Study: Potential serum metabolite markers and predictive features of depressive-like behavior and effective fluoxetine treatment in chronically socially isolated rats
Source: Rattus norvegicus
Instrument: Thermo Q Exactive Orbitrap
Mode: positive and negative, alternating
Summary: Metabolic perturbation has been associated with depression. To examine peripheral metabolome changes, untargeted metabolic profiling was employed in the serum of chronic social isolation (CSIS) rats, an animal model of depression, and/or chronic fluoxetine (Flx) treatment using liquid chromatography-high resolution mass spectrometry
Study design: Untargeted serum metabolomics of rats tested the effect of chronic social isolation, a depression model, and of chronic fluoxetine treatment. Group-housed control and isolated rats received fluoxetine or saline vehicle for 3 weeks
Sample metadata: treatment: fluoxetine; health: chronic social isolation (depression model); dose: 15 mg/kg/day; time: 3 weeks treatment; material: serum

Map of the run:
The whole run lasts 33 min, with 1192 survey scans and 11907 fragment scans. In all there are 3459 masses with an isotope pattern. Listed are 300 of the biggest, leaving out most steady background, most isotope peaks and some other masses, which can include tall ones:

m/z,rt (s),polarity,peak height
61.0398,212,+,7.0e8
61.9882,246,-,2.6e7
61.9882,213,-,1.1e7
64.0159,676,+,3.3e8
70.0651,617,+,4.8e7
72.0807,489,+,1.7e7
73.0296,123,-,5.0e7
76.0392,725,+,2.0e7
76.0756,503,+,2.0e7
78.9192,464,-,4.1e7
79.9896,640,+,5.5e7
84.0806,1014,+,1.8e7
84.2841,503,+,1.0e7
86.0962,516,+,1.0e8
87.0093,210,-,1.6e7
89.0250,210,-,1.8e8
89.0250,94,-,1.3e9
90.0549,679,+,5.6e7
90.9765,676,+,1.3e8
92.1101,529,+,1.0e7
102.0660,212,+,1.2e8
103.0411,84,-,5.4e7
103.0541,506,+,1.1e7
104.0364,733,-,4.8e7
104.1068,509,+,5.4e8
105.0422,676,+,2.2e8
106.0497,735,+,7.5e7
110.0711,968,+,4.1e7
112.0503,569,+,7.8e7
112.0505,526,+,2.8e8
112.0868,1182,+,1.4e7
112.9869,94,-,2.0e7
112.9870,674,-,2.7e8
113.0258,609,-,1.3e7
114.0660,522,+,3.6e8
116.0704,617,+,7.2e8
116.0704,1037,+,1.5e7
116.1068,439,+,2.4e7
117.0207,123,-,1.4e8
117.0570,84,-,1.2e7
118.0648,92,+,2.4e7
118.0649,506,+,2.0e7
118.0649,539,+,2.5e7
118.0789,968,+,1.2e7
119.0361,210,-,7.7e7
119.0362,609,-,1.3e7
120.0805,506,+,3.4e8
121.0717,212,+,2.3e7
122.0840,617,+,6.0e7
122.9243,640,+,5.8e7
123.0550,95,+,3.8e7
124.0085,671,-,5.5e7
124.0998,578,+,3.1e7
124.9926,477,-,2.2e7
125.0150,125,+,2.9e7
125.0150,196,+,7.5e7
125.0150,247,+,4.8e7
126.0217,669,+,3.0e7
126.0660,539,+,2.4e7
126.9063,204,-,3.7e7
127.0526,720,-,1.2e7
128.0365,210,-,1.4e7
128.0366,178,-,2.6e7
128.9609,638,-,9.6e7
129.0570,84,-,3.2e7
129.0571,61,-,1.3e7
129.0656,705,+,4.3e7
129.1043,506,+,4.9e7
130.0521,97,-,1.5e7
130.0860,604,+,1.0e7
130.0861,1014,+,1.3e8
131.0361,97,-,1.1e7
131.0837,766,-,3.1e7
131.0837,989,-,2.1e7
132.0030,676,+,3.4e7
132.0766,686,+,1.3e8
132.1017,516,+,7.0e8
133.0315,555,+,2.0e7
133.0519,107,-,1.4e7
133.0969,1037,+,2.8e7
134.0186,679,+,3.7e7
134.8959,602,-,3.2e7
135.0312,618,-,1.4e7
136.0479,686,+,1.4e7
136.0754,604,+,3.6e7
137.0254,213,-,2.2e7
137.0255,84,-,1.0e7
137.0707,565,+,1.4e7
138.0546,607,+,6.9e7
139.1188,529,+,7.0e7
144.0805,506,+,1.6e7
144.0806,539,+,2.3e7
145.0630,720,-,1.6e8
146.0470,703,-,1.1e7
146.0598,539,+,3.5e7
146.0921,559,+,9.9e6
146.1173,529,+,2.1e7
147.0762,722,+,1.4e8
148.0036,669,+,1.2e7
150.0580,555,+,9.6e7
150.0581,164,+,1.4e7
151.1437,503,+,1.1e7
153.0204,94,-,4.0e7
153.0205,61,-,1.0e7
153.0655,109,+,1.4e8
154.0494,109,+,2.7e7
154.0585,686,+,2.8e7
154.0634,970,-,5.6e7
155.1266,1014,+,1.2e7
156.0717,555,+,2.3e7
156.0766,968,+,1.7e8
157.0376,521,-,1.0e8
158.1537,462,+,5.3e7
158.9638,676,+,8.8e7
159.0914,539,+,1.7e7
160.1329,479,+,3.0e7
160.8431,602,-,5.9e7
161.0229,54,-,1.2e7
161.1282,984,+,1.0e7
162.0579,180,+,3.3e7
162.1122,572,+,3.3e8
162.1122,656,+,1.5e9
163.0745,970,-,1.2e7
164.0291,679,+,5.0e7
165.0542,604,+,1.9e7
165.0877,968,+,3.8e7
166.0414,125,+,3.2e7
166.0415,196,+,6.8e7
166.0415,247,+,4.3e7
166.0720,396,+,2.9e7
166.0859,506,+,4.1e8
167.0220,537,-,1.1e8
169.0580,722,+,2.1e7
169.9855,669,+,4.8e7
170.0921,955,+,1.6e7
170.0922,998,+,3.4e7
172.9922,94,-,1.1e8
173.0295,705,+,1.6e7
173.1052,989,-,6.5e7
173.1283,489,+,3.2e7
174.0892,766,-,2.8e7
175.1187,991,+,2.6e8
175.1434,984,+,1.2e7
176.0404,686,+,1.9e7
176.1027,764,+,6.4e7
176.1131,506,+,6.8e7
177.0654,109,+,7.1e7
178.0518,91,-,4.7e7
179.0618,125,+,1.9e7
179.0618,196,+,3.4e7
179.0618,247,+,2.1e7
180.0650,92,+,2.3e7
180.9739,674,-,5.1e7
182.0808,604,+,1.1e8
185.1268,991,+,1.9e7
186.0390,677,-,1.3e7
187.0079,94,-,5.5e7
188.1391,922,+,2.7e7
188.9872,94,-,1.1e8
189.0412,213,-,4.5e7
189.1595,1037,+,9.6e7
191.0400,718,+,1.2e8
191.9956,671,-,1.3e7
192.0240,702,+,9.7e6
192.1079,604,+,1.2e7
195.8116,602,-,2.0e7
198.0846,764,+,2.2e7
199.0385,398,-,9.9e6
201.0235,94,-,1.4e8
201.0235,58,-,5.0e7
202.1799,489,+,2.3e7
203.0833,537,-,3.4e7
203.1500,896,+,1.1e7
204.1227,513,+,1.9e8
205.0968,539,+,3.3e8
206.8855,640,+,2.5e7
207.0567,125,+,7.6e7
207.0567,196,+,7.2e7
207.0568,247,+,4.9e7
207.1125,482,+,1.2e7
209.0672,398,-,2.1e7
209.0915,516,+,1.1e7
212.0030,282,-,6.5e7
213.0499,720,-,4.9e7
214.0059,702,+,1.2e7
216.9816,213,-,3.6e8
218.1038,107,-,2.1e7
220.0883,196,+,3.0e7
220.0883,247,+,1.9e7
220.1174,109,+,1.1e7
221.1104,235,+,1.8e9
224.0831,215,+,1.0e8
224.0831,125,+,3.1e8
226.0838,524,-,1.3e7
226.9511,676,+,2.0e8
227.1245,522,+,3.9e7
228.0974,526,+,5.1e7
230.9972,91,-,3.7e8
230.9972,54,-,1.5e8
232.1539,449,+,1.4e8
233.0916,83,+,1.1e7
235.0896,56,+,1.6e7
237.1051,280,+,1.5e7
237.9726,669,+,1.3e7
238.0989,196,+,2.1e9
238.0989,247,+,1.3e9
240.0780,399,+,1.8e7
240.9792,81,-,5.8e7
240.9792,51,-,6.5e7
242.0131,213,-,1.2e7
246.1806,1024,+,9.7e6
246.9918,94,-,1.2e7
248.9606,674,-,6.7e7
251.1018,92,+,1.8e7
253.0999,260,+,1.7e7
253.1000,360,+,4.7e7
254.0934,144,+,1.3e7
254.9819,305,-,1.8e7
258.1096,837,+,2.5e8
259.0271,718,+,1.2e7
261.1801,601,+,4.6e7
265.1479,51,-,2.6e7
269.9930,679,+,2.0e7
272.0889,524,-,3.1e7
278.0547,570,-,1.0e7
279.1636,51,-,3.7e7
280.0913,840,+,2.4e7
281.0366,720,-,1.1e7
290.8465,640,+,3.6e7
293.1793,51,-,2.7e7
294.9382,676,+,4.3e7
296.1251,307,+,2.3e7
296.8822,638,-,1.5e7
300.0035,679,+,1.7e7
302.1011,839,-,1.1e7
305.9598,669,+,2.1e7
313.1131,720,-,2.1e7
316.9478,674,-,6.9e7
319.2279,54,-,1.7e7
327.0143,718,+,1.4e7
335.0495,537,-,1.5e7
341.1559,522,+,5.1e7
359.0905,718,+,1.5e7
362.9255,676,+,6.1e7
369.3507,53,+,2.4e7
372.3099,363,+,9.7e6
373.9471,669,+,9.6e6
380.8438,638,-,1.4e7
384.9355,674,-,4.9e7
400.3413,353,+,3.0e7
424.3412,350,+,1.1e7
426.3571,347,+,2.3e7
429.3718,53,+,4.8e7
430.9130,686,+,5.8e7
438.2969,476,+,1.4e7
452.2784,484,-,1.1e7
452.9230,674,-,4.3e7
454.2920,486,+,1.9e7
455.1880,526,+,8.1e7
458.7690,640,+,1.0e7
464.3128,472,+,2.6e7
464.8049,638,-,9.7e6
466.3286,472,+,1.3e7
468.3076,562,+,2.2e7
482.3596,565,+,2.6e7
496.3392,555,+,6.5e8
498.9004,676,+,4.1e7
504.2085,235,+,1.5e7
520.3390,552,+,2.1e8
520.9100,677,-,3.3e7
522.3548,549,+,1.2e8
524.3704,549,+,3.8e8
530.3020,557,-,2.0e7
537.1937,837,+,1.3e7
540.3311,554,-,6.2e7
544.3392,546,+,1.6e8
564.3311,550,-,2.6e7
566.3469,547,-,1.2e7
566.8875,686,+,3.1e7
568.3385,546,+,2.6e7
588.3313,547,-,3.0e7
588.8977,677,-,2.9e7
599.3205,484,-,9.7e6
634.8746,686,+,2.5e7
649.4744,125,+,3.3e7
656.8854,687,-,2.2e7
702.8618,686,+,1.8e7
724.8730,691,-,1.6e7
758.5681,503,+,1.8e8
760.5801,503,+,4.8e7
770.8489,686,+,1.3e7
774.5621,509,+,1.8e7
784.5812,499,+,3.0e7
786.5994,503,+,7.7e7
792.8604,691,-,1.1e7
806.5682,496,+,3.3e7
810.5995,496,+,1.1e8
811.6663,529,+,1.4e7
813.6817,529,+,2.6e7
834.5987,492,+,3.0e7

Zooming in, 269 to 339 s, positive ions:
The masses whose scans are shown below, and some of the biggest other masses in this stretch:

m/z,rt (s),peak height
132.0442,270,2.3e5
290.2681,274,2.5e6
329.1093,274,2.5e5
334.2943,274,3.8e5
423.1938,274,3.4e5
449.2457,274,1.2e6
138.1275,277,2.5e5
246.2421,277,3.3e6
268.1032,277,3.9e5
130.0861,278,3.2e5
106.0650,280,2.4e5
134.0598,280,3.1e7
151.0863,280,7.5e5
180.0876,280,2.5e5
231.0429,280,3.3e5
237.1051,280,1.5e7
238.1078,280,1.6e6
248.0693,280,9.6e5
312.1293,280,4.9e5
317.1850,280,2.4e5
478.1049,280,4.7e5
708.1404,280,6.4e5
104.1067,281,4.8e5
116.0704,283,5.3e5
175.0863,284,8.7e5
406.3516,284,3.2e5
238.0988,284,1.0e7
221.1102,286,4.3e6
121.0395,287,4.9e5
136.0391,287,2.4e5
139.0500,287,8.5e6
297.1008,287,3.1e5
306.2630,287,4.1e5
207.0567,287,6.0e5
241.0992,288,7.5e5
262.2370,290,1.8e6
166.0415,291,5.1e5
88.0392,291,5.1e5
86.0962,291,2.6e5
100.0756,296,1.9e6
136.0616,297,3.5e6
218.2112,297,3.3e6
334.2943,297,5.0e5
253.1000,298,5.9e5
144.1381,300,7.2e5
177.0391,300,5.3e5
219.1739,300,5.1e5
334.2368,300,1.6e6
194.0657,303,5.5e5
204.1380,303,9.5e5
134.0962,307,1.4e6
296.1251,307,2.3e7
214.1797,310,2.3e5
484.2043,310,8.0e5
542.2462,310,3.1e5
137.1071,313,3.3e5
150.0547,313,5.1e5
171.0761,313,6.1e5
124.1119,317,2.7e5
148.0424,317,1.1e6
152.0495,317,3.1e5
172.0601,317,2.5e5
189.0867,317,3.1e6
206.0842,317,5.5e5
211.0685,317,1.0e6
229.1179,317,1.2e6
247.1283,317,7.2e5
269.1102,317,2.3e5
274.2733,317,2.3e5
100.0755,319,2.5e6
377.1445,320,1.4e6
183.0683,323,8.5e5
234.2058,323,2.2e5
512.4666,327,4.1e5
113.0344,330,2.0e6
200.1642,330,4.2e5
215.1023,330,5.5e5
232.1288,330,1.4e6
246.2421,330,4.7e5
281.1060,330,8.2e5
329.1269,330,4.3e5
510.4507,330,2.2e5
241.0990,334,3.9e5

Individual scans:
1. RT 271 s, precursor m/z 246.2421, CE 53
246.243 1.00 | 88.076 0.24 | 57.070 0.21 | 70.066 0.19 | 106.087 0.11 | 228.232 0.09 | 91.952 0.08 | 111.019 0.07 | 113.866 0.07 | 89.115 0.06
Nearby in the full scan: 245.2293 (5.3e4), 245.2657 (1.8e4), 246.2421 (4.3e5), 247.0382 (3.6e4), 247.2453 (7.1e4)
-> Composition C14H32NO2+; not identified further. Confidence 1.00.
Peak assignments:
57.070 = C4H9+ (C10H23NO2 lost)
228.232 = C14H30NO+ (H2O lost)
246.243 = precursor

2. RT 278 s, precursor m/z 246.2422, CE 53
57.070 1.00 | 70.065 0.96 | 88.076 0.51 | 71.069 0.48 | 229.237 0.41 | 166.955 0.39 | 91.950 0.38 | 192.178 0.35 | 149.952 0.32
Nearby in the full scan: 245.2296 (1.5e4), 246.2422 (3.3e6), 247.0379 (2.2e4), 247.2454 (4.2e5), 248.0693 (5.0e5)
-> Composition C14H32NO2+; not identified further. Confidence 0.99.
Candidates, with the chance of each:
2-[decyl(2-hydroxyethyl)amino]ethanol, CCCCCCCCCCN(CCO)CCO as [M+H]+, p=0.22
Myristic acid, CCCCCCCCCCCCCC(=O)O as [M+NH4]+, p=0.13
not listed, p=0.65
Peak assignments:
57.070 = C4H9+ (C10H23NO2 lost)
70.065 = C4H8N+
88.076 = C4H10NO+ (C10H22O lost)

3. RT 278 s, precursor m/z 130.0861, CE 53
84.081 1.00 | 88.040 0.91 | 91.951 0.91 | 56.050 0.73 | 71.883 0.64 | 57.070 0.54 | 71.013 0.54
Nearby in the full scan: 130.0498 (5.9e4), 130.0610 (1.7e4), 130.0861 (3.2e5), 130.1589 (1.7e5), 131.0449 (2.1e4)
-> Composition C6H12NO2+; not identified further. Confidence 1.00.
Peak assignments:
56.050 = C3H6N+ (C3H6O2 lost)
57.070 = C4H9+ (C2H3NO2 lost)
71.013 = C3H3O2+ (C3H9N lost)
84.081 = C5H10N+ (CH2O2 lost)
88.040 = C3H6NO2+ (C3H6 lost)

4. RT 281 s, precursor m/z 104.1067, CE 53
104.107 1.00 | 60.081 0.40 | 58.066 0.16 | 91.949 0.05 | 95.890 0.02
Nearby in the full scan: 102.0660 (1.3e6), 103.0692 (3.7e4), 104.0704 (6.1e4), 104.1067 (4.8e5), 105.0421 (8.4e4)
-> Composition C5H14NO+; not identified further. Confidence 1.00.
Peak assignments:
58.066 = C3H8N+ (C2H6O lost)
60.081 = C3H10N+ (C2H4O lost)
104.107 = precursor

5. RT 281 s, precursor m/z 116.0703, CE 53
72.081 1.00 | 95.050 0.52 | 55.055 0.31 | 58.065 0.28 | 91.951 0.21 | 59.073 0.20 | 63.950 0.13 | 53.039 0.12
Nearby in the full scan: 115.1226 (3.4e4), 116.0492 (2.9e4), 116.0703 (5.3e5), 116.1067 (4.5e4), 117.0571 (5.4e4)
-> Composition C5H10NO2+; not identified further. Possibly formed in the source. Confidence 0.98.
Peak assignments:
53.039 = C4H5+ (CH5NO2 lost)
55.055 = C4H7+ (CH3NO2 lost)
58.065 = C3H8N+ (C2H2O2 lost)
72.081 = C4H10N+ (CO2 lost)

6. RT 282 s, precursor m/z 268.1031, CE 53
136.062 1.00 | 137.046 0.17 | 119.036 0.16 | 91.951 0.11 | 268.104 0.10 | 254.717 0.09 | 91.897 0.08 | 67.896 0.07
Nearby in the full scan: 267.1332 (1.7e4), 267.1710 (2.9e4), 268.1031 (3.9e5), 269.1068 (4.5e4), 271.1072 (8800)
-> Likely Adenosine, Nc1ncnc2c1ncn2C1OC(CO)C(O)C1O (C10H13N5O4, [M+H]+). Confidence 0.82.
Candidates for C10H13N5O4 [M+H]+, with the chance of each:
Adenosine, Nc1ncnc2c1ncn2C1OC(CO)C(O)C1O, p=0.82
not listed, p=0.18
Peak assignments:
119.036 = C5H3N4+ (C5H11NO4 lost)
136.062 = C5H6N5+ protonated adenine
137.046 = C5H5N4O+ (C5H9NO3 lost)
268.104 = precursor

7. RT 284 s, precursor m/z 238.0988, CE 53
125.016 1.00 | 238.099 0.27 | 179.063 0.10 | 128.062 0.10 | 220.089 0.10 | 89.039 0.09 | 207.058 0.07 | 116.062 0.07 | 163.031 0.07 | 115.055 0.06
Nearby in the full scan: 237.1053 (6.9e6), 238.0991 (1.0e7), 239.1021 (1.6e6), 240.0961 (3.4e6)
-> Ketamine, C13H16ClNO, [M+H]+, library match (level 2). SMILES CNC1(c2ccccc2Cl)CCCCC1=O.
Peak assignments:
89.039 = C7H5+ (C6H12ClNO lost)
115.055 = C9H7+ (C4H10ClNO lost)
125.016 = C7H6Cl+ chlorobenzyl
163.031 = C10H8Cl+ (C3H9NO lost)
238.099 = precursor

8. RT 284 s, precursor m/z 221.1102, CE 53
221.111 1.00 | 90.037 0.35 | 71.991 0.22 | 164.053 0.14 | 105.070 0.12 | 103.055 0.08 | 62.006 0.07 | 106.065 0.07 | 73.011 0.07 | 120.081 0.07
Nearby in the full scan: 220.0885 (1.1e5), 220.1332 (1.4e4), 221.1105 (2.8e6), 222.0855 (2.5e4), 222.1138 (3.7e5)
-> Putatively Xylazine (C12H16N2S, [M+H]+): Cc1cccc(C)c1NC1=NCCCS1.
Peak assignments:
62.006 = CH4NS+ (C11H13N lost)
71.991 = C2H2NS+ (C10H15N lost)
73.011 = C3H5S+ (C9H12N2 lost)
90.037 = C3H8NS+ (C9H9N lost)
103.055 = C8H7+ (C4H10N2S lost)
105.070 = C8H9+ from *c1c(C)cccc1C
106.065 = C7H8N+ (C5H9NS lost)
120.081 = C8H10N+ from *Nc1c(C)cccc1C
164.053 = C9H10NS+ (C3H7N lost)
221.111 = precursor

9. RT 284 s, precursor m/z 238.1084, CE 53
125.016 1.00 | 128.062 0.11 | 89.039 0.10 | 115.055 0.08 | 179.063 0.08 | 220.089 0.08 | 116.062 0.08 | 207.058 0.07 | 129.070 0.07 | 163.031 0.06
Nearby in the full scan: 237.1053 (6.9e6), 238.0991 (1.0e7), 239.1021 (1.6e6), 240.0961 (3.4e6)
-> Tentative composition C12H17N2OS+. The selected precursor is its M+1 isotope peak. The spectrum may be mixed.

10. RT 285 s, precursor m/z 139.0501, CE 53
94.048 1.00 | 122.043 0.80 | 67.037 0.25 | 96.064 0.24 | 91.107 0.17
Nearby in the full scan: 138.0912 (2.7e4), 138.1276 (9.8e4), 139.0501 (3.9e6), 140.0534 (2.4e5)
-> Ion C6H7N2O2+, likely [M+H]+ of C6H6N2O2; structure open. Some main peaks are unassigned, so the spectrum may be mixed.

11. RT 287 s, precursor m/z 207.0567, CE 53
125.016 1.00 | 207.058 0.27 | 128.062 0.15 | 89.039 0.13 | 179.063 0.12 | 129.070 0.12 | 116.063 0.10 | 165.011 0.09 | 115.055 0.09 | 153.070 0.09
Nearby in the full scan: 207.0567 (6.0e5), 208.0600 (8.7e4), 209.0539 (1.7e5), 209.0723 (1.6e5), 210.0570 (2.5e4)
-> Composition C12H12ClO+; not identified further. Confidence 0.99.
Peak assignments:
89.039 = C7H5+ (C5H7ClO lost)
115.055 = C9H7+ (C3H5ClO lost)
116.063 = C9H8+•
125.016 = C7H6Cl+ (C5H6O lost)
128.062 = C10H8+•
129.070 = C10H9+ (C2H3ClO lost)
153.070 = C12H9+
165.011 = C9H6ClO+ (C3H6 lost)
179.063 = C11H12Cl+ (CO lost)
207.058 = precursor

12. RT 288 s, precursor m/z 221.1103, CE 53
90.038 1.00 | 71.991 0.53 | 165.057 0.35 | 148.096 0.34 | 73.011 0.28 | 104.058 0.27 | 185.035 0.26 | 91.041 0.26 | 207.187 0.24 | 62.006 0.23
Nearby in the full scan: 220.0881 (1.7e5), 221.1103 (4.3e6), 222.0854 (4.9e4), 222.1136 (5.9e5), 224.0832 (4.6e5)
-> [M+H]+ of C12H16N2S; best candidate, uncertain: Xylazine, Cc1cccc(C)c1NC1=NCCCS1.

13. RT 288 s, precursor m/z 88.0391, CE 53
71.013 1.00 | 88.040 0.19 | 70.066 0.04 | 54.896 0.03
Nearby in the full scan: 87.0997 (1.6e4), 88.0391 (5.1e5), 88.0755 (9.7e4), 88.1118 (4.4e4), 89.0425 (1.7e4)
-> Composition C3H6NO2+; not identified further. Confidence 1.00.
Peak assignments:
71.013 = C3H3O2+ (NH3 lost)
88.040 = precursor

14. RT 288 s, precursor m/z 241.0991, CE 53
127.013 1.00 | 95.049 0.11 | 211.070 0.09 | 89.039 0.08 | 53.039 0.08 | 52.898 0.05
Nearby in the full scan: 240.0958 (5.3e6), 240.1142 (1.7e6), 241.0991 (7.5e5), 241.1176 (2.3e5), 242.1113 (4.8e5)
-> Not annotated.

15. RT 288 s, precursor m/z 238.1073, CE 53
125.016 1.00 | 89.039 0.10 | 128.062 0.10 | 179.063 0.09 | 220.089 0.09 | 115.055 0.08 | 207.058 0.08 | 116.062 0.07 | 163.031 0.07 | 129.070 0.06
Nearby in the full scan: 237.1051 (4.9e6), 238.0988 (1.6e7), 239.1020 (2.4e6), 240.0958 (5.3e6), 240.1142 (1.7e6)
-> No annotation. The spectrum may be mixed.

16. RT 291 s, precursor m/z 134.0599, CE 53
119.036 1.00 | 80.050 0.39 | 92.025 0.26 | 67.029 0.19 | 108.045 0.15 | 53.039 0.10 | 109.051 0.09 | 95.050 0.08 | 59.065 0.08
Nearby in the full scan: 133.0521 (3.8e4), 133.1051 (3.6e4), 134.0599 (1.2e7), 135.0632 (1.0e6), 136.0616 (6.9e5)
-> Tentative composition C8H8NO+.

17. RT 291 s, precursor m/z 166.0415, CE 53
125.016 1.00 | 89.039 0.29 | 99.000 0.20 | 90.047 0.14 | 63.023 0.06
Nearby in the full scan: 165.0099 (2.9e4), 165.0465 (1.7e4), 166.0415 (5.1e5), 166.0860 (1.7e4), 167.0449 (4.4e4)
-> Composition C9H9ClN+; not identified further. Confidence 0.99.
Peak assignments:
63.023 = C5H3+ (C4H6ClN lost)
89.039 = C7H5+ (C2H4ClN lost)
90.047 = C7H6+•
99.000 = C5H4Cl+ (C4H5N lost)
125.016 = C7H6Cl+ (C2H3N lost)

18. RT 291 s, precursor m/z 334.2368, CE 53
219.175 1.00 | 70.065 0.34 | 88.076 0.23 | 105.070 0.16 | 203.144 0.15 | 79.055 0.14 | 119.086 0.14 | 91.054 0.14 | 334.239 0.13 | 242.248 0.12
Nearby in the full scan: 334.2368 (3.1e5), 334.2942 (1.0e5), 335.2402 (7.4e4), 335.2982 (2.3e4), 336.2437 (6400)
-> Ion C20H32NO3+, likely [M+H]+ of C20H31NO3; structure open. Confidence 0.87.
Candidates for C20H31NO3 [M+H]+, with the chance of each:
CC(C)(C)c1cc(CN2CCCC2C(=O)O)cc(C(C)(C)C)c1O (in silico), p=0.19
not listed, p=0.81
Peak assignments:
70.065 = C4H8N+
79.055 = C6H7+
88.076 = C4H10NO+
91.054 = C7H7+
105.070 = C8H9+
119.086 = C9H11+
203.144 = C14H19O+ (C6H13NO2 lost)
219.175 = C15H23O+ (C5H9NO2 lost)
334.239 = precursor

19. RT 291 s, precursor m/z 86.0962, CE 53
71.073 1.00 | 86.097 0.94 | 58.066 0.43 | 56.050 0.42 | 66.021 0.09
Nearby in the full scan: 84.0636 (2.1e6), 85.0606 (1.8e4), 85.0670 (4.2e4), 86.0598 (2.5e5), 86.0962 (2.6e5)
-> Composition C5H12N+; not identified further. Confidence 1.00. Likely class: Organonitrogen compounds.
Peak assignments:
56.050 = C3H6N+ (C2H6 lost)
58.066 = C3H8N+ (C2H4 lost)
86.097 = precursor

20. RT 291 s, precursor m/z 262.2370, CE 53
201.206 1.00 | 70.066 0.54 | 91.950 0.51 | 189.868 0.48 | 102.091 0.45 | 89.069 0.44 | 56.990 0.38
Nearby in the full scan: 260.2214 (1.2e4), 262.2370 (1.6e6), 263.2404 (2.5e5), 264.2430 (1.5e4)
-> Tentative composition C14H32NO3+. A better scan would help confirm this. Some main peaks are unassigned, so the spectrum may be mixed.

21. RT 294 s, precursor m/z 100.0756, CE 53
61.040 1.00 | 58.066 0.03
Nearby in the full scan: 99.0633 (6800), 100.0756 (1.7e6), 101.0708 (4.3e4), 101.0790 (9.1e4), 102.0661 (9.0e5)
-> Tentative composition C5H10NO+. Some main peaks are unassigned, so the spectrum may be mixed.

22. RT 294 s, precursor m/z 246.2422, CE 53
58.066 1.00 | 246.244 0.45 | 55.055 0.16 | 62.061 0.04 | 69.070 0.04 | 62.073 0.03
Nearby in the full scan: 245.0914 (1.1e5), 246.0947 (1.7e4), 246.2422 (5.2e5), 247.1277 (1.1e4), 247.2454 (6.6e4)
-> Composition C14H32NO2+; not identified further. Confidence 1.00.
Peak assignments:
55.055 = C4H7+
58.066 = C3H8N+ (C11H24O2 lost)
62.061 = C2H8NO+ (C12H24O lost)
246.244 = precursor

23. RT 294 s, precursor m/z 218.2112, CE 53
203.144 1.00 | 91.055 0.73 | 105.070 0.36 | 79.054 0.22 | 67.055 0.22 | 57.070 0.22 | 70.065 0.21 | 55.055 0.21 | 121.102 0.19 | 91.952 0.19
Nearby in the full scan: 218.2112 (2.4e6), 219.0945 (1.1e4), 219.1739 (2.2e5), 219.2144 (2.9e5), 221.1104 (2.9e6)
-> Composition C12H28NO2+; not identified further.

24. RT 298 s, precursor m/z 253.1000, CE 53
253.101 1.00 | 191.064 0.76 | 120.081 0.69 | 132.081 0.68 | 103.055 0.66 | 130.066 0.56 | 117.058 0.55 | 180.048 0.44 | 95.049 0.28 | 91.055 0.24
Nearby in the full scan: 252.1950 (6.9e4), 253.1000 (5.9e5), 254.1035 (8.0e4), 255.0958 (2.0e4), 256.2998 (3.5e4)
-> Ion C12H17N2O2S+, likely [M+H]+ of C12H16N2O2S; structure open. Confidence 0.90.
Peak assignments:
91.055 = C7H7+ (C5H10N2O2S lost)
95.049 = C6H7O+ (C6H10N2OS lost)
103.055 = C8H7+ (C4H10N2O2S lost)
117.058 = C8H7N+•
120.081 = C8H10N+ (C4H7NO2S lost)
130.066 = C9H8N+ (C3H9NO2S lost)
132.081 = C9H10N+ (C3H7NO2S lost)
180.048 = C9H10NOS+ (C3H7NO lost)
191.064 = C10H11N2S+ (C2H6O2 lost)
253.101 = precursor

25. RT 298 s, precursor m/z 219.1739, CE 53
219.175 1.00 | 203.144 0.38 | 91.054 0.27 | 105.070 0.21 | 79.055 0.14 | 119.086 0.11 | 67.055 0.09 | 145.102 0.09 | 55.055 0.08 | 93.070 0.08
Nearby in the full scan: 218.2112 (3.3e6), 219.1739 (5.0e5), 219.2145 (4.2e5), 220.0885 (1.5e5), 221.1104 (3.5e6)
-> The ion is best explained as C15H23O+.
Peak assignments:
55.055 = C4H7+ (C11H16O lost)
67.055 = C5H7+ (C10H16O lost)
79.055 = C6H7+ (C9H16O lost)
91.054 = C7H7+ (C8H16O lost)
93.070 = C7H9+ (C8H14O lost)
105.070 = C8H9+ (C7H14O lost)
119.086 = C9H11+ (C6H12O lost)
145.102 = C11H13+ (C4H10O lost)
203.144 = C14H19O+ (CH4 lost)
219.175 = precursor

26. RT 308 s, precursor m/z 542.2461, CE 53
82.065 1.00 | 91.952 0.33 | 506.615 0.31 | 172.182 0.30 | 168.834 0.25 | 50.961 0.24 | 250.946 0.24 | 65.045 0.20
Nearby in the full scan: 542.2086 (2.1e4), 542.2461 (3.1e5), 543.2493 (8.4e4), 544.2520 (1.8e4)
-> No confident match or formula.

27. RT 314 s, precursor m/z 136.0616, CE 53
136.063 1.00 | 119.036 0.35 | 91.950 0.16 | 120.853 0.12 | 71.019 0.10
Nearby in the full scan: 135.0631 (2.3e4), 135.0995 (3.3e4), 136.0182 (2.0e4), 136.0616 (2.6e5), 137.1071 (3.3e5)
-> Composition C5H6N5+; not identified further.

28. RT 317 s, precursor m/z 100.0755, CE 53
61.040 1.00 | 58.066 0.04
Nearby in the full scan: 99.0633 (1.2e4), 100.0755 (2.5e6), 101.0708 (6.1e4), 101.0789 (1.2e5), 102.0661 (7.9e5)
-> Tentative composition C5H10NO+. Some main peaks are unassigned, so the spectrum may be mixed.

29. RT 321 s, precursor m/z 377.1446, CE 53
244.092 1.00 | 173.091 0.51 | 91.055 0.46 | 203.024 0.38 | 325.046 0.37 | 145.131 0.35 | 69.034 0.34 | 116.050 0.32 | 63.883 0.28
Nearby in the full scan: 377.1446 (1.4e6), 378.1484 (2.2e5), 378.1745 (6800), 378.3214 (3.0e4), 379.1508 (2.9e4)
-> Composition C17H21N4O6+; not identified further. A better scan would help confirm this.

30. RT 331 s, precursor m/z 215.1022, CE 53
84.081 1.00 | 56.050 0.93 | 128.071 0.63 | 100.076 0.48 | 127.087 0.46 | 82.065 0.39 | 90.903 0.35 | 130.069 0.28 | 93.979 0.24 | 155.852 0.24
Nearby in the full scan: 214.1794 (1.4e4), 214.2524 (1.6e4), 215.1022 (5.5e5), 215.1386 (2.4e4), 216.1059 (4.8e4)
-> Composition C9H15N2O4+; not identified further. Confidence 1.00. Likely class: Carboxylic acids and derivatives.
Peak assignments:
56.050 = C3H6N+ (C6H9NO4 lost)
82.065 = C5H8N+ (C4H7NO4 lost)
84.081 = C5H10N+ (C4H5NO4 lost)
100.076 = C5H10NO+ (C4H5NO3 lost)
127.087 = C6H11N2O+ (C3H4O3 lost)
128.071 = C6H10NO2+ (C3H5NO2 lost)

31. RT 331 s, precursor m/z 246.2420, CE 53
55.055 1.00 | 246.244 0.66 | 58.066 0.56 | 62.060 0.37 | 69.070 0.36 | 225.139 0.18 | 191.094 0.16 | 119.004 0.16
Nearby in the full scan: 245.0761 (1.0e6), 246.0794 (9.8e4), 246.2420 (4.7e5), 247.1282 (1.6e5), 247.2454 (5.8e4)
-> Ion C14H32NO2+, likely [M+H]+ of C14H31NO2; structure open. Confidence 0.78.
Candidates for C14H31NO2 [M+H]+, with the chance of each:
12-hydroxy-N,N-dimethyldodecan-1-amine oxide, C[N+](C)([O-])CCCCCCCCCCCCO, p=0.17
not listed, p=0.83
Peak assignments:
55.055 = C4H7+
58.066 = C3H8N+ (C11H24O2 lost)
62.060 = C2H8NO+ (C12H24O lost)
69.070 = C5H9+
246.244 = precursor

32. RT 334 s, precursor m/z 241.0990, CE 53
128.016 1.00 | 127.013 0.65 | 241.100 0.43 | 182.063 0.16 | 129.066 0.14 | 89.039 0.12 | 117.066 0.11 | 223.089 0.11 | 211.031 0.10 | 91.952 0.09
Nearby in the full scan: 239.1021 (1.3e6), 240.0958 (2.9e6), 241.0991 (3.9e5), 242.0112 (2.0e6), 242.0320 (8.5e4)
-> Precursor loses H2O to 223.089.

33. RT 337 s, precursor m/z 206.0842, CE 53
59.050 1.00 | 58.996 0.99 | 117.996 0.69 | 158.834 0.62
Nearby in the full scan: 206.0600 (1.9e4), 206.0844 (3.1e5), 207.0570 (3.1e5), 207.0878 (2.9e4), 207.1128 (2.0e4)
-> Composition C8H16NO3S+; not identified further. Confidence 0.90.
Candidates for C8H15NO3S [M+H]+, with the chance of each:
N-Acetyl-S-propyl-cysteine, CCCSCC(NC(C)=O)C(=O)O, p=0.35
not listed, p=0.65
Peak assignments:
58.996 = C2H3S+ (C6H13NO3 lost)
59.050 = C3H7O+ (C5H9NO2S lost)
117.996 = C3H4NO2S+ (C5H12O lost)

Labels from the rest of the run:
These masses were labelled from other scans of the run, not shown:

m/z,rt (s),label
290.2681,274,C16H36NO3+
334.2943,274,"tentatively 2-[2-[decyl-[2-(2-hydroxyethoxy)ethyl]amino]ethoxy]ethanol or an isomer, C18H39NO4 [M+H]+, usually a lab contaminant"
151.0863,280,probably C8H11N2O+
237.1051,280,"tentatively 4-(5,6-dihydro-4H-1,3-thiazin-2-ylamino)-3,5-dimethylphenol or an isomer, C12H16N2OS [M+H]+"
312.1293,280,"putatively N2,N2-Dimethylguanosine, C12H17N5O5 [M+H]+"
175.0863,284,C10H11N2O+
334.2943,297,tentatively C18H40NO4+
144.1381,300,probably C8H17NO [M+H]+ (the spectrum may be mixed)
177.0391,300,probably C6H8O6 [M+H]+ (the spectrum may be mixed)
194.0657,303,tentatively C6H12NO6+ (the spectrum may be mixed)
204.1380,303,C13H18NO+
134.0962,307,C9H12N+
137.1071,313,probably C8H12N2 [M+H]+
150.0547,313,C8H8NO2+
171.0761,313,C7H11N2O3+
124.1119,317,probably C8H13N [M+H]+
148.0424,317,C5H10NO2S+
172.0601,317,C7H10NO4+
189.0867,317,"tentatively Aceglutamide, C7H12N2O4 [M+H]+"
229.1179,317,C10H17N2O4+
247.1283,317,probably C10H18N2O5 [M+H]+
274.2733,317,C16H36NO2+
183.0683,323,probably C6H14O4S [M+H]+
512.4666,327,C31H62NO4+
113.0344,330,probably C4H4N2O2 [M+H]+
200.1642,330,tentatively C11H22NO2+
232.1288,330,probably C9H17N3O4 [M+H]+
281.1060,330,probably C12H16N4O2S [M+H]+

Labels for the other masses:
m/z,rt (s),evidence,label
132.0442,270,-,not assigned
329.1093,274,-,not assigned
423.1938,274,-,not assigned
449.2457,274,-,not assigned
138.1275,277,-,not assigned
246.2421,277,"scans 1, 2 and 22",C14H32NO2+
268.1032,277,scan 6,"likely Adenosine, C10H13N5O4 [M+H]+"
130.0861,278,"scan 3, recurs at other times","C6H12NO2+ (perhaps background, or a peak's tail)"
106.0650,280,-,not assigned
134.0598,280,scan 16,tentatively C8H8NO+
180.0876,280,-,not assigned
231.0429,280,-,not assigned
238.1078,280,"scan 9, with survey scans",probably an isotope peak of 237.1051
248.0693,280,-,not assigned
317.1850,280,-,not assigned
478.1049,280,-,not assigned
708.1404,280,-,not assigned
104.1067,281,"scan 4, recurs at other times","C5H14NO+ (perhaps background, or a peak's tail)"
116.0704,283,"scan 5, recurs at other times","C5H10NO2+ (perhaps background, or a peak's tail)"
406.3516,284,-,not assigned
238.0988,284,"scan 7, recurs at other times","putatively Ketamine, C13H16ClNO [M+H]+ (perhaps background, or a peak's tail)"
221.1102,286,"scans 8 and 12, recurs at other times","putatively Xylazine, C12H16N2S [M+H]+ (perhaps background, or a peak's tail)"
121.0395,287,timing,probably [M+H-H2O]+ of the molecule that gives 139.0500 (C6H6N2O2)
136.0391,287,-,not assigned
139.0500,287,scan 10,probably C6H6N2O2 [M+H]+ (the spectrum may be mixed)
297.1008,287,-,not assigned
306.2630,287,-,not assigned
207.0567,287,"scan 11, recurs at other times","C12H12ClO+ (perhaps background, or a peak's tail)"
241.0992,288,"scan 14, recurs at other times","not assigned (perhaps background, or a peak's tail)"
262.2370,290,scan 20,tentatively C14H32NO3+ (the spectrum may be mixed)
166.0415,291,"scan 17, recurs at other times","C9H9ClN+ (perhaps background, or a peak's tail)"
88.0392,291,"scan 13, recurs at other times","C3H6NO2+ (perhaps background, or a peak's tail)"
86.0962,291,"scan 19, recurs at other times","C5H12N+ (perhaps background, or a peak's tail)"
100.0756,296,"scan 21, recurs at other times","tentatively C5H10NO+ (the spectrum may be mixed) (perhaps background, or a peak's tail)"
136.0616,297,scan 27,probably C5H6N5+
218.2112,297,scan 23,probably C12H28NO2+
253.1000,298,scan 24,probably C12H16N2O2S [M+H]+
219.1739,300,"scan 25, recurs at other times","C15H23O+ (perhaps background, or a peak's tail)"
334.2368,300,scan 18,probably C20H31NO3 [M+H]+
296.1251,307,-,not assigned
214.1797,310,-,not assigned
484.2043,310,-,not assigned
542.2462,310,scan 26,not assigned
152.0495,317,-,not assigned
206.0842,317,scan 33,C8H16NO3S+
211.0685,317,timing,probably [M+Na]+ of the molecule that gives 189.0867 (tentatively Aceglutamide)
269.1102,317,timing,probably [M+Na]+ of the molecule that gives 247.1283 (C10H18N2O5)
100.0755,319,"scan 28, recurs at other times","tentatively C5H10NO+ (the spectrum may be mixed) (perhaps background, or a peak's tail)"
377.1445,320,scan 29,probably C17H21N4O6+
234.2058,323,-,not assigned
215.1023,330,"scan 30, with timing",probably [M+H-NH3]+ of the molecule that gives 232.1288 (C9H17N3O4)
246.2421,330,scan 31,probably C14H31NO2 [M+H]+
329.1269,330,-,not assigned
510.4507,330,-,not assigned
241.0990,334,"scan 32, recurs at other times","not assigned (perhaps background, or a peak's tail)"

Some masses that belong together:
- At 287 s, 2 masses probably come from one molecule, C6H6N2O2: 139.0500 [M+H]+ and 121.0395 [M+H-H2O]+.
- At 317 s, 2 masses probably come from one molecule, tentatively Aceglutamide (C7H12N2O4): 189.0867 [M+H]+ and 211.0685 [M+Na]+.
- At 317 s, 2 masses probably come from one molecule, C10H18N2O5: 247.1283 [M+H]+ and 269.1102 [M+Na]+.
- At 330 s, 2 masses probably come from one molecule, C9H17N3O4: 232.1288 [M+H]+ and 215.1023 [M+H-NH3]+.